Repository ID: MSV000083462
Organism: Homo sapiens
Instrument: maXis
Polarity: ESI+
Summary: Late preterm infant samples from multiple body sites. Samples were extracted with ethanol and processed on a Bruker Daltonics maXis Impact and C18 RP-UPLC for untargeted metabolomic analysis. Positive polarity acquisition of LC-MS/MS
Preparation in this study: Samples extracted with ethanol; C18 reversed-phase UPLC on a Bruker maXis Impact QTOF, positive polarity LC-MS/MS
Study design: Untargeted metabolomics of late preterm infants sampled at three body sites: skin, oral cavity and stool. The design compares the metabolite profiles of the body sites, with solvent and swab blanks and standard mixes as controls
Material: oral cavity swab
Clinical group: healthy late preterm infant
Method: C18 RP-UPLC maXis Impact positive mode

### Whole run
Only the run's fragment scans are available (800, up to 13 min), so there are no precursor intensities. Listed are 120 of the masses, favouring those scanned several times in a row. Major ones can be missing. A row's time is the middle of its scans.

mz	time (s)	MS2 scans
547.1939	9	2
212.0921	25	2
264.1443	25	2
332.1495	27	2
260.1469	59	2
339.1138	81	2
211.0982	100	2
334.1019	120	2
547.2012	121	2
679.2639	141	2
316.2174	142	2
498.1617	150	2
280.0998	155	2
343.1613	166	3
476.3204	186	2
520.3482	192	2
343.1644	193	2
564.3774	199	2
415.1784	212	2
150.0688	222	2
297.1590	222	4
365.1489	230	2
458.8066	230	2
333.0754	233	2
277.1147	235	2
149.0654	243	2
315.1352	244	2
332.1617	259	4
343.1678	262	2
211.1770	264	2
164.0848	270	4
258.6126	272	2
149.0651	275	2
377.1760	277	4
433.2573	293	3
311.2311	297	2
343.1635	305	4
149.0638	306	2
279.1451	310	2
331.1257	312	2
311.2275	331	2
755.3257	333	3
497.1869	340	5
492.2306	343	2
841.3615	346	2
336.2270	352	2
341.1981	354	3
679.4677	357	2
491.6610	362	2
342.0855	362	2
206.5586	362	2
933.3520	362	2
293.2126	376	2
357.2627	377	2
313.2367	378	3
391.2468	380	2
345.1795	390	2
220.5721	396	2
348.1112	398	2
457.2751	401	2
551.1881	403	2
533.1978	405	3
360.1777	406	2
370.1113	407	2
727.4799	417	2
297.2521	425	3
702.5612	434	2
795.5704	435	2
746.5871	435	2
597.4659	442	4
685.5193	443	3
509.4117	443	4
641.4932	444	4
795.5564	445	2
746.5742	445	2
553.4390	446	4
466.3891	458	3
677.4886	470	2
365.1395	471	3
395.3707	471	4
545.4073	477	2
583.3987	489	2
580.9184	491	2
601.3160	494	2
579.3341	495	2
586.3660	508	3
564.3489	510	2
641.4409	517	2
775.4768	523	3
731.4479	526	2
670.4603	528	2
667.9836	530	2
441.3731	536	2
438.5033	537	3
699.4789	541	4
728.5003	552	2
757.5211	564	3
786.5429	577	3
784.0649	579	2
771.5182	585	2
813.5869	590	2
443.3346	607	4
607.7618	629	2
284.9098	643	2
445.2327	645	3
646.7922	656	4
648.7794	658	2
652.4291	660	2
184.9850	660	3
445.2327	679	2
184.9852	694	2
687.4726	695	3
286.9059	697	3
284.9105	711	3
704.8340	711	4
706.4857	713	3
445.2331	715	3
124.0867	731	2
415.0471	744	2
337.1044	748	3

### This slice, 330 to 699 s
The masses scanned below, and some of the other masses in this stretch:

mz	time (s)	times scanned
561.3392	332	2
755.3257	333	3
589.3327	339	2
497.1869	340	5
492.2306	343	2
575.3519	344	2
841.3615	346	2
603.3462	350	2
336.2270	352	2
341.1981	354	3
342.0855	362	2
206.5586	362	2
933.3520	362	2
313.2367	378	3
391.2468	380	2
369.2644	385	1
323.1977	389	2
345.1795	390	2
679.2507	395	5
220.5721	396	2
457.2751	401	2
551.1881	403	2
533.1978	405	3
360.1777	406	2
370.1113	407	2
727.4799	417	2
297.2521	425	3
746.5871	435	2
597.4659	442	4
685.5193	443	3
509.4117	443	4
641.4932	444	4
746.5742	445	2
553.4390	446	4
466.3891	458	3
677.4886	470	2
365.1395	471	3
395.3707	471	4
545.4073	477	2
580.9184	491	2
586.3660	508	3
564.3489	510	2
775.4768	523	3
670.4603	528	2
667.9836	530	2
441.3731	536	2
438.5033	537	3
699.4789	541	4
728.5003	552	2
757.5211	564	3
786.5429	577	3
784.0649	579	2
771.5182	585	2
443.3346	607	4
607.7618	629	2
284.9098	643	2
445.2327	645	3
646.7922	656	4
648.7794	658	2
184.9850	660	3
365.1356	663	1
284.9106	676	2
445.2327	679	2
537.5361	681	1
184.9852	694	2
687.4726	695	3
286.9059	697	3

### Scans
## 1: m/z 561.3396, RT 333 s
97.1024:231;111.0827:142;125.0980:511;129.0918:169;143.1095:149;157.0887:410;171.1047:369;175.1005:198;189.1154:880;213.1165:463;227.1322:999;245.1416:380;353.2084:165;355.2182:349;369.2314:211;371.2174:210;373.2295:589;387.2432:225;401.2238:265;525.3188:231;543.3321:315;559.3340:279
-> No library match. No formula scored well. Losses from the precursor: H2O to 543.3321, 2 H2O to 525.3188. Small ions: 125.0980 C8H13O+, 97.1024 C7H13+.

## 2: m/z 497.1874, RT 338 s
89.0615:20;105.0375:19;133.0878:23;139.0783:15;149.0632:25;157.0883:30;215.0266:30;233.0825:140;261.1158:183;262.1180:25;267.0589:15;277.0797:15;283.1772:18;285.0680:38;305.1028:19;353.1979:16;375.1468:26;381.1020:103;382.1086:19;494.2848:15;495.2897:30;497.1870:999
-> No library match. No formula scored well. Small ions: 89.0615 C4H9O2+.

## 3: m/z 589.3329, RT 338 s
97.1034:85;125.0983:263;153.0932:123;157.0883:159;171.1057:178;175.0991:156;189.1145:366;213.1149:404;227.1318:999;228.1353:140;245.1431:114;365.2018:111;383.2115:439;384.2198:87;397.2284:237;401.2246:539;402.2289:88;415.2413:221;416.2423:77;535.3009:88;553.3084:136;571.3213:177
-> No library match. No formula scored well. Losses from the precursor: H2O to 571.3213, 2 H2O to 553.3084.

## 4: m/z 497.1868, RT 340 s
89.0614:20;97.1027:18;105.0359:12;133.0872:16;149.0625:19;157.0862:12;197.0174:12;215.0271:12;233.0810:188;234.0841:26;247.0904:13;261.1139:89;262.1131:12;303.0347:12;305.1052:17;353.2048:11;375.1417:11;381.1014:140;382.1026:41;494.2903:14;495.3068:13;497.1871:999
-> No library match. No formula scored well. Small ions: 97.1027 C7H13+, 89.0614 C4H9O2+.

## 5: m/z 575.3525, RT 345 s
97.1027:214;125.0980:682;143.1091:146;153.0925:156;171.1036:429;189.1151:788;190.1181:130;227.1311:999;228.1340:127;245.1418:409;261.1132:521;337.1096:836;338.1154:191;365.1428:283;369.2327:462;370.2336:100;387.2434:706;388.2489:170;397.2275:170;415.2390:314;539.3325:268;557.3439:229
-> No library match. Formula candidates: C32H51N2O5S+, score 0.09. Losses from the precursor: H2O to 557.3439, 2 H2O to 539.3325. Small ions: 125.0980 C8H13O+, 97.1027 C7H13+.

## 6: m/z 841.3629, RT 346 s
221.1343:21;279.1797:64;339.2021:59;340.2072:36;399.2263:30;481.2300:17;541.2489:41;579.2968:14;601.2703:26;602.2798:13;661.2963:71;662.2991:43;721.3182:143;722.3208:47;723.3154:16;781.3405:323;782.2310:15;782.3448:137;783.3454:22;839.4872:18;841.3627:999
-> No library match. No formula scored well. Losses from the precursor: C2H4O2 to 781.3405, C6H12O6 to 661.2963.

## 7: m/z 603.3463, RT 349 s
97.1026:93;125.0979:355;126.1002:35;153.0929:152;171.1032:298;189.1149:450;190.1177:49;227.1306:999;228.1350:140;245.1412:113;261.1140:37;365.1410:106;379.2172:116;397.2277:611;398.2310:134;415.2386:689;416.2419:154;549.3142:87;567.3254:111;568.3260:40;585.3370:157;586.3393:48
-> Tentative composition C30H51O12+.

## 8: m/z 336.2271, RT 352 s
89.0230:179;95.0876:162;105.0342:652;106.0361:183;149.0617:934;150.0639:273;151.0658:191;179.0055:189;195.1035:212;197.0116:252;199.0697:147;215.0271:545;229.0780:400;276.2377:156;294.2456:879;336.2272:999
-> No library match. No formula scored well. Small ions: 95.0876 C7H11+, 89.0230 C3H5O3+.

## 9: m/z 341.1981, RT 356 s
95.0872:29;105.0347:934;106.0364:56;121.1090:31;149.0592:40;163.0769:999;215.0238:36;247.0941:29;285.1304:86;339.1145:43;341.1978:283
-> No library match. Formula candidates: C18H29O6+, score 0.38; C19H25N4O2+, score 0.20.

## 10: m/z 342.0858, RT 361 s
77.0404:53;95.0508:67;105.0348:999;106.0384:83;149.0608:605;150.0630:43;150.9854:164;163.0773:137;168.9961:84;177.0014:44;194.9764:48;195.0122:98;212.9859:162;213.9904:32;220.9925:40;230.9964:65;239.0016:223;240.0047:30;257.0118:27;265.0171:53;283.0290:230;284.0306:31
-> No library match. No formula scored well.

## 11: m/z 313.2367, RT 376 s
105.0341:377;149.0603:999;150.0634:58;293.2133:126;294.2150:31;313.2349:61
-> Tentative composition C18H33O4+. The call may need more than this one scan.
Fragment ions:
- 105.0341 = C7H5O+
- 149.0603 = C9H9O2+
- 313.2349 = precursor

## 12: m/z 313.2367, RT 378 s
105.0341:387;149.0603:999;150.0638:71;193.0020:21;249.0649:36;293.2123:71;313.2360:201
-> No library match. Formula candidates: C18H33O4+, score 0.33.

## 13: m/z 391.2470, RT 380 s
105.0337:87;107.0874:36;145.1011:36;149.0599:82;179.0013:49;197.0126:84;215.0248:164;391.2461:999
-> Tentative composition C21H36NaO5+. Another ion of the same compound would help confirm this.

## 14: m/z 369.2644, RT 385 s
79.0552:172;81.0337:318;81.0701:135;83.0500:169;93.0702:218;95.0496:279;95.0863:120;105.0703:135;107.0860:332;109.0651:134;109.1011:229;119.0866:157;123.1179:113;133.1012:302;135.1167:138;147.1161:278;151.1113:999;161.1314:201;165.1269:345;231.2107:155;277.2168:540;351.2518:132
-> Likely the lipid MG 18:3;O (C21H36O5, [M+H]+).
Fragment ions:
- 79.0552 = C6H7+
- 81.0337 = C5H5O+
- 81.0701 = C6H9+
- 83.0500 = C5H7O+
- 93.0702 = C7H9+
- 95.0496 = C6H7O+
- 95.0863 = C7H11+
- 105.0703 = C8H9+
- 107.0860 = C8H11+
- 109.0651 = C7H9O+
- 109.1011 = C8H13+
- 119.0866 = C9H11+
- 123.1179 = C9H15+
- 133.1012 = C10H13+
- 135.1167 = C10H15+
- 147.1161 = C11H15+
- 151.1113 = C10H15O+
- 161.1314 = C12H17+
- 165.1269 = C11H17O+
- 231.2107 = C17H27+ loss of C4H10O5
- 277.2168 = C18H29O2+ loss of C3H8O3
- 351.2518 = C21H35O4+ loss of H2O

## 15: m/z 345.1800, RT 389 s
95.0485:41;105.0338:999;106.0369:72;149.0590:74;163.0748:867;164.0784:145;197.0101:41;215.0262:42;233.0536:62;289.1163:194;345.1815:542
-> C15H31NaO5P+; most likely C15H31O5P as [M+Na]+. No structure assigned. Likely class: Organic phosphonic acids and derivatives. A better scan would help confirm this.
Fragment ions:
- 105.0338 = C7H5O+
- 233.0536 = C7H15NaO5P+ loss of C8H16
- 289.1163 = C11H23NaO5P+ loss of C4H8
- 345.1815 = precursor
Candidates for C15H31O5P [M+Na]+, with the chance of each:
- butyl 3-dibutoxyphosphorylpropanoate, CCCCOC(=O)CCP(=O)(OCCCC)OCCCC: 0.33
- butyl 2-dibutoxyphosphorylpropanoate, CCCCOC(=O)C(C)P(=O)(OCCCC)OCCCC: 0.05
- none of these: 0.62

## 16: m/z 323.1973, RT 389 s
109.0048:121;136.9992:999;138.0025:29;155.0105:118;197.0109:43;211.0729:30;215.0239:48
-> Comes out with scan 15, and the two masses fit one molecule, C15H31O5P, as [M+Na]+ there and [M+H]+ here. Likely butyl 3-dibutoxyphosphorylpropanoate, CCCCOC(=O)CCP(=O)(OCCCC)OCCCC (C15H31O5P, [M+H]+). Likely class: Organic phosphonic acids and derivatives.
Fragment ions:
- 109.0048 = C2H6O3P+
- 136.9992 = C3H6O4P+ loss of C12H26O
- 155.0105 = C3H8O5P+ loss of C12H24
Candidates for C15H31O5P [M+H]+, with the chance of each:
- butyl 3-dibutoxyphosphorylpropanoate, CCCCOC(=O)CCP(=O)(OCCCC)OCCCC: 0.71
- none of these: 0.29

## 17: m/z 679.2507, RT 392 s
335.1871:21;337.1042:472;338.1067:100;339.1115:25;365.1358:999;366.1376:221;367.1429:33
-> Tentative composition C38H40NaO10+. Another ion of the same compound would help confirm this.

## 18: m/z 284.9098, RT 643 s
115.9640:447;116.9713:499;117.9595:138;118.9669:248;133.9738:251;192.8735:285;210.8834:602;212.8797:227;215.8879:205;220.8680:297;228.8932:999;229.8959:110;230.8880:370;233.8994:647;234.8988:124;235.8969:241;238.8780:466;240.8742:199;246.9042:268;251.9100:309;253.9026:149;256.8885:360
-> Likely inorganic or metal-containing ion.

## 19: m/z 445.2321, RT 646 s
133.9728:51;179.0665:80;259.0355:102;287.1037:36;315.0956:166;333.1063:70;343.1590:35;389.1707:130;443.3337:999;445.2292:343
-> Tentative composition C20H39NaO7P+.

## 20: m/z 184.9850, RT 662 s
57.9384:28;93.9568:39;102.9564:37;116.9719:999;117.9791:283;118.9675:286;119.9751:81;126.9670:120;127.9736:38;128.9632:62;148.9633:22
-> Likely inorganic or metal-containing ion.

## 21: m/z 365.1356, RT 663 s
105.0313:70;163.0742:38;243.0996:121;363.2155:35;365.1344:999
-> Tentative composition C20H22NaO5+.
Fragment ions:
- 105.0313 = C5H6NaO+
- 365.1344 = precursor

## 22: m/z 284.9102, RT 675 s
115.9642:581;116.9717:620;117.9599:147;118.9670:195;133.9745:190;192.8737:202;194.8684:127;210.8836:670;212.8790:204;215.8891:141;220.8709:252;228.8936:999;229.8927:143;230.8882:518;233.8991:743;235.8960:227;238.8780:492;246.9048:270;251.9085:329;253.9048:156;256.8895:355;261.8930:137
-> Likely inorganic or metal-containing ion.

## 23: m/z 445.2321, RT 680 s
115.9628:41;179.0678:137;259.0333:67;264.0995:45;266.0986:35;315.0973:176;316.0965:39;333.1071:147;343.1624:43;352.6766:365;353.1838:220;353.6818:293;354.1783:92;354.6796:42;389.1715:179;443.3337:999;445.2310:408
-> Tentative composition C20H39NaO7P+. A better scan would help confirm this. Much of the strong signal is not assigned to this ion.

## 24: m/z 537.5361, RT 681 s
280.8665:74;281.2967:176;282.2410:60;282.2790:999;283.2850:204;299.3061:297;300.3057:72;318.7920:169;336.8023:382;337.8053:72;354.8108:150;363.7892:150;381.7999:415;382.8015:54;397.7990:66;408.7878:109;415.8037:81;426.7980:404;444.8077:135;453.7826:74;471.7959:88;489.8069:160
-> Tentatively N-[2-(hexadecanoylamino)ethyl]hexadecanamide, CCCCCCCCCCCCCCCC(=O)NCCNC(=O)CCCCCCCCCCCCCCC or a related isomer (C34H68N2O2, [M+H]+). Much of the strong signal is not assigned to this ion.

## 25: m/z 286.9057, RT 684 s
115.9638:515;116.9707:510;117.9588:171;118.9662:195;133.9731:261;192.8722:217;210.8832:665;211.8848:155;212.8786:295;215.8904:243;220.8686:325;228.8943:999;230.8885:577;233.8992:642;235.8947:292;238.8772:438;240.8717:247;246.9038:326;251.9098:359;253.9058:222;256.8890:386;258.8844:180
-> Likely inorganic or metal-containing ion.

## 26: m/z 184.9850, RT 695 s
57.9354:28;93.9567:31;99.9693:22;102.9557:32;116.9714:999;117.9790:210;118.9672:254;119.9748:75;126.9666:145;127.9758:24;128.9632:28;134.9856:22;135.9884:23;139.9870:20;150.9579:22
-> Likely inorganic or metal-containing ion.

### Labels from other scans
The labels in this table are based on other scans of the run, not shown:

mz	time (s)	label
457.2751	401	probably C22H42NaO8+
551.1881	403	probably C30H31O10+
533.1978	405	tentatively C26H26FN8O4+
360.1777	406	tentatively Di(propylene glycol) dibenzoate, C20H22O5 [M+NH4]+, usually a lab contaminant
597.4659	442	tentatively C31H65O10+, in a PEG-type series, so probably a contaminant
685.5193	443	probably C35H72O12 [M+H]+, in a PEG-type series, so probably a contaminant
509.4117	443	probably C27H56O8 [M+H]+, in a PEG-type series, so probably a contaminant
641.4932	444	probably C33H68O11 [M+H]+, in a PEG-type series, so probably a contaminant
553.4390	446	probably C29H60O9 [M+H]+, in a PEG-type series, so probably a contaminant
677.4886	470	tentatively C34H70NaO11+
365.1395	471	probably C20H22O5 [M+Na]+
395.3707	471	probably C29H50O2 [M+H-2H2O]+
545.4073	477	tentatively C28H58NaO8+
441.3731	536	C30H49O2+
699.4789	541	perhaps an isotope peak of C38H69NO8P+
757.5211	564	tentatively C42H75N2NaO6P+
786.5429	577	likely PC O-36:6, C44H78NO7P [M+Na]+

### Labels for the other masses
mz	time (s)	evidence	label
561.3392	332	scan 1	unlabelled
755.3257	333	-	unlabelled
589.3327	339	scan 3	unlabelled
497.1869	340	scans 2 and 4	unlabelled
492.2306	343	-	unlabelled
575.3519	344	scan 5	unlabelled
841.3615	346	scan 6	unlabelled
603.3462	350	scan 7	tentatively C30H51O12+
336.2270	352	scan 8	unlabelled
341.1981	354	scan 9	unlabelled
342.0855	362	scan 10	unlabelled
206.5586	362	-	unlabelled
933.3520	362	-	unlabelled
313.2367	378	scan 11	tentatively C18H33O4+
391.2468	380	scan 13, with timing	probably [M+Na]+ of the molecule that gives 369.2644 (likely MG 18:3;O)
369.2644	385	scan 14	likely MG 18:3;O, C21H36O5 [M+H]+
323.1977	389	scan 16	likely butyl 3-dibutoxyphosphorylpropanoate, C15H31O5P [M+H]+, usually a lab contaminant
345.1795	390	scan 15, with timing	probably [M+Na]+ of the molecule that gives 323.1977 (likely butyl 3-dibutoxyphosphorylpropanoate), usually a lab contaminant
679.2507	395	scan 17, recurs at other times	tentatively C38H40NaO10+ (perhaps background, or a peak's tail)
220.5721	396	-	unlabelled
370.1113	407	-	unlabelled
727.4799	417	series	likely an ethoxylated polymer, one of a series 44.026 Da apart in neutral mass
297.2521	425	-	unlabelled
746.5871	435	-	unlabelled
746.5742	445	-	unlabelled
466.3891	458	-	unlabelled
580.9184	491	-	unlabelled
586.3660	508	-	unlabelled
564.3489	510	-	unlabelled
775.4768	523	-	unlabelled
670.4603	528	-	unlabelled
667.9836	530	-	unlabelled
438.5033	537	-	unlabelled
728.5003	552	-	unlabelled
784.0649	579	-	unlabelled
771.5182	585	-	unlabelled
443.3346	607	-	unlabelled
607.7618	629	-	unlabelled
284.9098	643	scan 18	probably an inorganic or metal-containing ion
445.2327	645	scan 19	tentatively C20H39NaO7P+
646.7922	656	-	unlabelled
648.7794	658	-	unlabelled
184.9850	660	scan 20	probably an inorganic or metal-containing ion
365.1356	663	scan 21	tentatively C20H22NaO5+
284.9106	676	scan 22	probably an inorganic or metal-containing ion
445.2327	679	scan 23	tentatively C20H39NaO7P+ (the spectrum may be mixed)
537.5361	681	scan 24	tentatively N-[2-(hexadecanoylamino)ethyl]hexadecanamide or an isomer, C34H68N2O2 [M+H]+ (the spectrum may be mixed), usually a lab contaminant
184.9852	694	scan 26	probably an inorganic or metal-containing ion
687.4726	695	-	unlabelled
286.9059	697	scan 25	probably an inorganic or metal-containing ion

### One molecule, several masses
- At 385 s, 2 masses probably come from one molecule, likely MG 18:3;O (C21H36O5): 369.2644 [M+H]+ and 391.2468 [M+Na]+.
- At 389 s, 2 masses probably come from one molecule, likely butyl 3-dibutoxyphosphorylpropanoate (C15H31O5P), usually a lab contaminant: 323.1977 [M+H]+ and 345.1795 [M+Na]+.